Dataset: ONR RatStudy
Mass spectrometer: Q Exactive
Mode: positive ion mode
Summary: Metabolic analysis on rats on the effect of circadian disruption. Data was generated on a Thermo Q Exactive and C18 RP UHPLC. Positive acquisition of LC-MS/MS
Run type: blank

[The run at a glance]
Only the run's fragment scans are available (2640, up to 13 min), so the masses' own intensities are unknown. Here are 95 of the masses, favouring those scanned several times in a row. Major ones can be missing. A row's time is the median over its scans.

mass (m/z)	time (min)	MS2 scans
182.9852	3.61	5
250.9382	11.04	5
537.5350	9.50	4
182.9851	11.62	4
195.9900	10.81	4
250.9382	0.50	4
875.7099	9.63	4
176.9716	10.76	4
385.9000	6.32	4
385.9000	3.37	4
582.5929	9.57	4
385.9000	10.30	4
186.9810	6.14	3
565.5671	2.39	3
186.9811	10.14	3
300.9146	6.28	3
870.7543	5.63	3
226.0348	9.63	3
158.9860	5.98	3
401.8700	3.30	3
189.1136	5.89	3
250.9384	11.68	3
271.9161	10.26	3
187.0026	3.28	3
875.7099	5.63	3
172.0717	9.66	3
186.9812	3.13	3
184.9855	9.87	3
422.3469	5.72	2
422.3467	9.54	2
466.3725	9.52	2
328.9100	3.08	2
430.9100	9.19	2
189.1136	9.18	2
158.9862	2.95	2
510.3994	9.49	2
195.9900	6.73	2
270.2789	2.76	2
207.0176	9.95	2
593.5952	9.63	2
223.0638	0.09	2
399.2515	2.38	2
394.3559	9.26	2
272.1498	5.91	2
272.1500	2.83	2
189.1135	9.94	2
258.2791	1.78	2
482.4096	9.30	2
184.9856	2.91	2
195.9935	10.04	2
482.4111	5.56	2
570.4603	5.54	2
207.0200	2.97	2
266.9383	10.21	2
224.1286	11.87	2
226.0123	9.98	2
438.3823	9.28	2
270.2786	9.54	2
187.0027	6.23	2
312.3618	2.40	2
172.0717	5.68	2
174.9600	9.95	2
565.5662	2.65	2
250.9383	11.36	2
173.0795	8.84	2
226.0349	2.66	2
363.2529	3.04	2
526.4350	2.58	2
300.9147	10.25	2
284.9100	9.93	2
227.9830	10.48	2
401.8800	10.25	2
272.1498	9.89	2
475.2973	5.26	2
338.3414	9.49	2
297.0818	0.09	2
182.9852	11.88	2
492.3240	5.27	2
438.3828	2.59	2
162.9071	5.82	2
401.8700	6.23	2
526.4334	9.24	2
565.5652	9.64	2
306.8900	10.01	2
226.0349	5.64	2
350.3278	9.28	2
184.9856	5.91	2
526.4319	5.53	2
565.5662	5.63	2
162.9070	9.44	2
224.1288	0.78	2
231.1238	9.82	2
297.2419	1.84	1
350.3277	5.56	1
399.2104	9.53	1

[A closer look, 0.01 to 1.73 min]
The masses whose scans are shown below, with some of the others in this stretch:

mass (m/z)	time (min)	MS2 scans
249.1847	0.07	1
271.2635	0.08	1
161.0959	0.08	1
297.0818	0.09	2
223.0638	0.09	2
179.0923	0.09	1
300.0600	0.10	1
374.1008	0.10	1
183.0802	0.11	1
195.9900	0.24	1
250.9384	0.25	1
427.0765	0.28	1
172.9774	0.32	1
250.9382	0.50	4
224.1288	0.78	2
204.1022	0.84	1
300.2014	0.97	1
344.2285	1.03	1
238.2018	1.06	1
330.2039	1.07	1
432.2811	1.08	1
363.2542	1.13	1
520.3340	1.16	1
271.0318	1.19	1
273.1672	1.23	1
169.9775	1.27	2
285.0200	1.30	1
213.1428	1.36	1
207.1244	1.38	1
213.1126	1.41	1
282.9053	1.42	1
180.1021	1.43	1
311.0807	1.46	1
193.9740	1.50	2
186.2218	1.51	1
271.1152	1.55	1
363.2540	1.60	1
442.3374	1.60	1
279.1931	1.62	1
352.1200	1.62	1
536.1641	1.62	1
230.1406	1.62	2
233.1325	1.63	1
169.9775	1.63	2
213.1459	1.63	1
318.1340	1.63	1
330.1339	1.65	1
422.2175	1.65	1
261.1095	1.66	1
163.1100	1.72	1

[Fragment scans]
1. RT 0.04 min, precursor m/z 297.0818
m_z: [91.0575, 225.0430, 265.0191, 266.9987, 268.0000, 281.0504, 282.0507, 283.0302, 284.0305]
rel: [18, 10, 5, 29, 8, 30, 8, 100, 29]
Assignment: Likely metal adduct ion. A better scan would help confirm this.

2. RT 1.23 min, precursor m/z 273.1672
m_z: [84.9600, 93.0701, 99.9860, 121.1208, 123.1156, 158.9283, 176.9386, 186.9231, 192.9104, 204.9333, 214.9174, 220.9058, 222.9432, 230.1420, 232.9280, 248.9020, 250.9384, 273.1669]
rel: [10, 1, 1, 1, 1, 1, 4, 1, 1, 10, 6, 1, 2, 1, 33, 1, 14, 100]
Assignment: Likely inorganic or metal-containing ion.

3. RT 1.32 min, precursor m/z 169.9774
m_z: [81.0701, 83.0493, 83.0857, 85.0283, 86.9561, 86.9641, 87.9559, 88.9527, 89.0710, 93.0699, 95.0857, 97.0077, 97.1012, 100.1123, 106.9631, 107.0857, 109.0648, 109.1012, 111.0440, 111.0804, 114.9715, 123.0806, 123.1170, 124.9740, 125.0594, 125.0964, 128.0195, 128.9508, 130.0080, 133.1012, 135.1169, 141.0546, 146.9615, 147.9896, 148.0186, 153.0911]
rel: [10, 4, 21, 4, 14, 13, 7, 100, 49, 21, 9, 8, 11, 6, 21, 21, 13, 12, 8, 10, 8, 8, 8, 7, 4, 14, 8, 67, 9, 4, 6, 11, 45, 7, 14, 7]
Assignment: Likely inorganic or metal-containing ion. A better scan would help confirm this.

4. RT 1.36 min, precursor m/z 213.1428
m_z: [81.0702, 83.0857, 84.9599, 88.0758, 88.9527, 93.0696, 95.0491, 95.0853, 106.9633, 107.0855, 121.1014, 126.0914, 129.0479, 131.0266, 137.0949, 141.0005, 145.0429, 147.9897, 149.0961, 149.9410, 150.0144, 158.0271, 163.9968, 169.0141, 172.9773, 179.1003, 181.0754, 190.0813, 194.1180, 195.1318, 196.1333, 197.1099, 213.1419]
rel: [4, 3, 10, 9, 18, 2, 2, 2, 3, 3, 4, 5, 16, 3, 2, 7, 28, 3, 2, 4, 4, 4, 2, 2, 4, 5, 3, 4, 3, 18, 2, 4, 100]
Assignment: Neutral losses: H2O to 195.1318.

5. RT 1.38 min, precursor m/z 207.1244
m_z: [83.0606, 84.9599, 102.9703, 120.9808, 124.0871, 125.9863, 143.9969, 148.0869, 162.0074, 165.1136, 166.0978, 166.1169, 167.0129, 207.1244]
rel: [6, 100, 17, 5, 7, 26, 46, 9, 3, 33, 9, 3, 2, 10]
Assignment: Tentative composition C10H15N4O+. The call may need more than this one scan. Some main peaks are unassigned, so the spectrum may be mixed.

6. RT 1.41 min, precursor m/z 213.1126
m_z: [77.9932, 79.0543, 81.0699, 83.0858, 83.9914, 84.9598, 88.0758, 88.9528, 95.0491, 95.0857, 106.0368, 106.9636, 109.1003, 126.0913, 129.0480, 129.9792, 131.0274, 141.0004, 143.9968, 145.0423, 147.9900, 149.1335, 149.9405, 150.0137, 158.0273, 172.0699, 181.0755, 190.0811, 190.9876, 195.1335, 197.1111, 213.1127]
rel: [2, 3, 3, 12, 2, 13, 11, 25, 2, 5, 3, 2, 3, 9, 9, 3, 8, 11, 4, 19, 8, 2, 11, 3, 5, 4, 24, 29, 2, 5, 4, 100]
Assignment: Neutral losses: C5H8O4 to 81.0699.

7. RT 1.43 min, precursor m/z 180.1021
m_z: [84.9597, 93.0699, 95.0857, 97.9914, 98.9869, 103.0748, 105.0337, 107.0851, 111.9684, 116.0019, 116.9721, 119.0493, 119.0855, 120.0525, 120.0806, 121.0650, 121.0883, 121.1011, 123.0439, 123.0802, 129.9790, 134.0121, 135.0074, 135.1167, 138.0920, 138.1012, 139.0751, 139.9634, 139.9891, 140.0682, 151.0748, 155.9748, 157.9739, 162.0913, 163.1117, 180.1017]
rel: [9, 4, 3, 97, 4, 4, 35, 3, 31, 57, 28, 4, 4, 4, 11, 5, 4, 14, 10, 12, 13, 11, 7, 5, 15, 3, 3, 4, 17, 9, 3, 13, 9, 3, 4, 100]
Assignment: Likely formula C10H13NO2 ([M+H]+, ion C10H14NO2+). Some main peaks are unassigned, so the spectrum may be mixed.

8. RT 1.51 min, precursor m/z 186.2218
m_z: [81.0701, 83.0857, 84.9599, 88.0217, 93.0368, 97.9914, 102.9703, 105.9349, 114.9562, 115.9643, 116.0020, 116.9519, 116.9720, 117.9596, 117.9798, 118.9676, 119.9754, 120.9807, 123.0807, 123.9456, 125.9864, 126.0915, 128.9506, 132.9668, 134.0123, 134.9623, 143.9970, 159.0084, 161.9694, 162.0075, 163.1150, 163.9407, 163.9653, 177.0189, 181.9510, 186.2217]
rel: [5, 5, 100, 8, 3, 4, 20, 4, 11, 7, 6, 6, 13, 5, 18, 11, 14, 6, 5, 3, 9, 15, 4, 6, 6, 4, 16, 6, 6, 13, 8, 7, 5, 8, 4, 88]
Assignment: Tentative composition C12H28N+. The call may need more than this one scan. Some main peaks are unassigned, so the spectrum may be mixed.

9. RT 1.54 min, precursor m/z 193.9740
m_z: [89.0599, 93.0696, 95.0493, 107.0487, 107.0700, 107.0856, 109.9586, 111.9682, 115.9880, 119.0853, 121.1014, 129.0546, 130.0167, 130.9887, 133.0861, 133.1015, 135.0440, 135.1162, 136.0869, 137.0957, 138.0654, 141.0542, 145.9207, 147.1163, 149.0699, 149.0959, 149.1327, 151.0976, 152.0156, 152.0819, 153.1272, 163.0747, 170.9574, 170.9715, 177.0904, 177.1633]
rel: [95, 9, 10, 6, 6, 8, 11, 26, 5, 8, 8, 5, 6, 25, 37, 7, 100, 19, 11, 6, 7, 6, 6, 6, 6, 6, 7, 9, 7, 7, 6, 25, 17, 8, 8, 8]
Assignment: Not annotated.

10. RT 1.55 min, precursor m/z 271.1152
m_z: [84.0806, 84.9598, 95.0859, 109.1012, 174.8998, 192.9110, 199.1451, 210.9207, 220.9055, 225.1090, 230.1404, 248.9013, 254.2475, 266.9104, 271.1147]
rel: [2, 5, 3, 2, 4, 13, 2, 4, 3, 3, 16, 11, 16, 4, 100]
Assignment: Likely inorganic or metal-containing ion. A better scan would help confirm this.

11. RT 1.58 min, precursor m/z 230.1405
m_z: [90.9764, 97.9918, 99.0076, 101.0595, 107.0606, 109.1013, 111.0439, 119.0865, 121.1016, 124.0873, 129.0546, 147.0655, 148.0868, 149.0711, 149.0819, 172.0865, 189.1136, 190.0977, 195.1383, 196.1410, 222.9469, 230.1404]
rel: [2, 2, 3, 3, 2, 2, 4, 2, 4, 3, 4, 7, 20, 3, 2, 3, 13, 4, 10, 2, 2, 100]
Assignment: Tentative composition C12H16N5+.
Peak formulas, by exact mass:
  230.1404 = C12H16N5+ (precursor)
  189.1136 = C10H13N4+ (C2H3N lost)
  172.0865 = C10H10N3+ (C2H6N2 lost)
  149.0819 = C7H9N4+ (C5H7N lost)
  148.0868 = C8H10N3+ (C4H6N2 lost)
  124.0873 = C6H10N3+
  121.1016 = C9H13+
  119.0865 = C9H11+
  109.1013 = C8H13+
  107.0606 = C6H7N2+

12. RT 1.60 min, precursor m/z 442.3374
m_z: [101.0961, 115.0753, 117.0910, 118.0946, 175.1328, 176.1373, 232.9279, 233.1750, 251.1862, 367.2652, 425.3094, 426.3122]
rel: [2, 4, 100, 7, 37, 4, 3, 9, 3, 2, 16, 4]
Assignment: Likely PPG (7), CC(O)COC(C)COC(C)COC(C)COC(C)COC(C)COC(C)CO (C21H44O8, [M+NH4]+). Class: Organooxygen compounds.
Peak formulas, by exact mass:
  425.3094 = C21H45O8+ (NH3 lost)
  233.1750 = C12H25O4+
  175.1328 = C9H19O3+
  117.0910 = C6H13O2+
  115.0753 = C6H11O2+
Structure candidates for C21H44O8 [M+NH4]+, most likely first:
  PPG (7), CC(O)COC(C)COC(C)COC(C)COC(C)COC(C)COC(C)CO: 75%
  CC(O)COCC(C)OCC(C)OCC(C)OCC(C)OCC(C)OCC(C)O: 4%
  other: 21%

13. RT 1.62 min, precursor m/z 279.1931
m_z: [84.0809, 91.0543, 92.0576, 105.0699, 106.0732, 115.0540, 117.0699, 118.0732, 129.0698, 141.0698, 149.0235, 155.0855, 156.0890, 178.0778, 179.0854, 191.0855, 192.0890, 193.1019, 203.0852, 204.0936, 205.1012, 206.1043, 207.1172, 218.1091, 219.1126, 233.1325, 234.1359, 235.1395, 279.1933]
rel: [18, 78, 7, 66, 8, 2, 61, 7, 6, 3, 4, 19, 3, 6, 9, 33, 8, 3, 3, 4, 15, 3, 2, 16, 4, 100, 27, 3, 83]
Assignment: Unassigned.

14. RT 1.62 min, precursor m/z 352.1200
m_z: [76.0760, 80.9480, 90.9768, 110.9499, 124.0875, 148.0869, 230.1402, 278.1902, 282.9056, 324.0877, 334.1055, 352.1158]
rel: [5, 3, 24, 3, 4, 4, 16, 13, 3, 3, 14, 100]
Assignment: Neutral losses: C2H4 to 324.0877.

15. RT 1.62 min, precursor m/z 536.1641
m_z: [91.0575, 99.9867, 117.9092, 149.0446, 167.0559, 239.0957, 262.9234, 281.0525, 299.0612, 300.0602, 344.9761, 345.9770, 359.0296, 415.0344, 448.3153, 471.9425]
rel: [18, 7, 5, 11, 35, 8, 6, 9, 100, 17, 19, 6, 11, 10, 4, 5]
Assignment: Likely siloxane background ion.

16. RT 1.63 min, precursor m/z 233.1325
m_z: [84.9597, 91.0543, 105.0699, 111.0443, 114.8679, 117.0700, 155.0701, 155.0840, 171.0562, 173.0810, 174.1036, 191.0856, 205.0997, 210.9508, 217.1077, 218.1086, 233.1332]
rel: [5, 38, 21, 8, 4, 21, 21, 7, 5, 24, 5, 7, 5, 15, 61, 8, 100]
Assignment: Tentative composition C18H17+.

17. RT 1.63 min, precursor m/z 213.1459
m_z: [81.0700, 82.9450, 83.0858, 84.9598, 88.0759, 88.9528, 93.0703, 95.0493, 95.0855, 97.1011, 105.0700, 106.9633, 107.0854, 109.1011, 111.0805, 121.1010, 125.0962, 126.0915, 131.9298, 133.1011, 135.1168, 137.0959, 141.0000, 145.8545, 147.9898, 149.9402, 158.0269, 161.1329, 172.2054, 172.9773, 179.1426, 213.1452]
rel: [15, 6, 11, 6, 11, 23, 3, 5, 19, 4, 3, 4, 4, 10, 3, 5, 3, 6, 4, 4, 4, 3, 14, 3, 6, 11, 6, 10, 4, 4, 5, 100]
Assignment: No confident match or formula.

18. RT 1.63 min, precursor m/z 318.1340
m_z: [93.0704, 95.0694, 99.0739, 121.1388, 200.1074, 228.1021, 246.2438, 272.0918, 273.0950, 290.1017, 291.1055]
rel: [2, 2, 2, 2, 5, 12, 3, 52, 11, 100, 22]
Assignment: Likely formula C17H19NO5 ([M+H]+, ion C17H20NO5+).
Peak formulas, by exact mass:
  290.1017 = C15H16NO5+ (C2H4 lost)
  272.0918 = C15H14NO4+ (C2H6O lost)
  228.1021 = C14H14NO2+ (C3H6O3 lost)
  200.1074 = C13H14NO+

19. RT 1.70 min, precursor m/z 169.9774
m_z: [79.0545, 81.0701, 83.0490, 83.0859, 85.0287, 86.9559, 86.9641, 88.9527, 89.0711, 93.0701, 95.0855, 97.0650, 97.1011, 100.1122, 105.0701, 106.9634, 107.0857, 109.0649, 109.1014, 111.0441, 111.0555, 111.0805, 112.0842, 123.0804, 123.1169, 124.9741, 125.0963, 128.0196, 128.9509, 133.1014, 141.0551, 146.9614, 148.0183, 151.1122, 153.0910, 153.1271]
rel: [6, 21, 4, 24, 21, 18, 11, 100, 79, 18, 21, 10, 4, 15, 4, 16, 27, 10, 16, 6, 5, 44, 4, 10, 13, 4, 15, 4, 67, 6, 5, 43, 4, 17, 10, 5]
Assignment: Likely inorganic or metal-containing ion. A better scan would help confirm this.

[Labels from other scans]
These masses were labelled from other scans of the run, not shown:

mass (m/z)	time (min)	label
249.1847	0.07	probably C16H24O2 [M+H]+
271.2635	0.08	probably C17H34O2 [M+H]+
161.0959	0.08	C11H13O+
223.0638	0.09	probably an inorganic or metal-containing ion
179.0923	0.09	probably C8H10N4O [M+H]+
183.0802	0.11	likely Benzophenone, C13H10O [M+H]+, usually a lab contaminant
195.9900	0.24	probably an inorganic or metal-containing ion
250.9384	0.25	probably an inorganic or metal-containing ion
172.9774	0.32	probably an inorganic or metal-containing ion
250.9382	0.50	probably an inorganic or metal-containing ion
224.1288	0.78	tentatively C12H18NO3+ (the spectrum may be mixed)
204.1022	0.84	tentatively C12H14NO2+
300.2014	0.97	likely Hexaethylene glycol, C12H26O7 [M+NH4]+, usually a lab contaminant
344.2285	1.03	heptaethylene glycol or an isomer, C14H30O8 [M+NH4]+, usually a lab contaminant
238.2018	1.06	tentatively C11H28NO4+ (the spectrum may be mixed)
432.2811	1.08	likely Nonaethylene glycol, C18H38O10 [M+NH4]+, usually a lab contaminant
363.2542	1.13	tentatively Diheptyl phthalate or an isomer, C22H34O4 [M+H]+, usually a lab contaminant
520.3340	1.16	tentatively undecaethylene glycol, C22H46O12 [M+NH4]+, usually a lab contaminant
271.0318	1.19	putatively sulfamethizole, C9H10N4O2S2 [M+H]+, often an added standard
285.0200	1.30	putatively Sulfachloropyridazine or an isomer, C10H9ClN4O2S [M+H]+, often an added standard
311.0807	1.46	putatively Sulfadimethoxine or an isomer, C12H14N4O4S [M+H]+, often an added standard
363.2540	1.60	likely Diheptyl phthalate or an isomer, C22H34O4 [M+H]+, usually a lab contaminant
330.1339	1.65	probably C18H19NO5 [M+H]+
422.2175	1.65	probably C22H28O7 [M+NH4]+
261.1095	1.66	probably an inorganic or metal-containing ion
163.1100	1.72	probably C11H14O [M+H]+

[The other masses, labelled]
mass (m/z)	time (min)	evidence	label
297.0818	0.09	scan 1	probably a metal adduct ion
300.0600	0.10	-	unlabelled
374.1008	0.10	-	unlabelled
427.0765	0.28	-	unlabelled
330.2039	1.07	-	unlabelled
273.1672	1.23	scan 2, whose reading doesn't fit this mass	unlabelled
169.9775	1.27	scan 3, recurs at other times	probably an inorganic or metal-containing ion (perhaps background, or a peak's tail)
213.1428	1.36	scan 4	unlabelled
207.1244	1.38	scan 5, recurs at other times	tentatively C10H15N4O+ (the spectrum may be mixed) (perhaps background, or a peak's tail)
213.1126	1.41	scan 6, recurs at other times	unlabelled (perhaps background, or a peak's tail)
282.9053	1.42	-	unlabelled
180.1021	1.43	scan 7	probably C10H13NO2 [M+H]+ (the spectrum may be mixed)
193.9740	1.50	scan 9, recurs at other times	unlabelled (perhaps background, or a peak's tail)
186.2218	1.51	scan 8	tentatively C12H28N+ (the spectrum may be mixed)
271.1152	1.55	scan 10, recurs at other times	probably an inorganic or metal-containing ion (perhaps background, or a peak's tail)
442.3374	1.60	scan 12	likely PPG (7), C21H44O8 [M+NH4]+, usually a lab contaminant
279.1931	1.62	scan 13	unlabelled
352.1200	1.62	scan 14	unlabelled
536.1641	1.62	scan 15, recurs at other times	probably a siloxane background ion (perhaps background, or a peak's tail)
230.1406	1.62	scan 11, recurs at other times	tentatively C12H16N5+ (perhaps background, or a peak's tail)
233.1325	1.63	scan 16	tentatively C18H17+
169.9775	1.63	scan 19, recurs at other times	probably an inorganic or metal-containing ion (perhaps background, or a peak's tail)
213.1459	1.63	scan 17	unlabelled
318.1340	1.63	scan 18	probably C17H19NO5 [M+H]+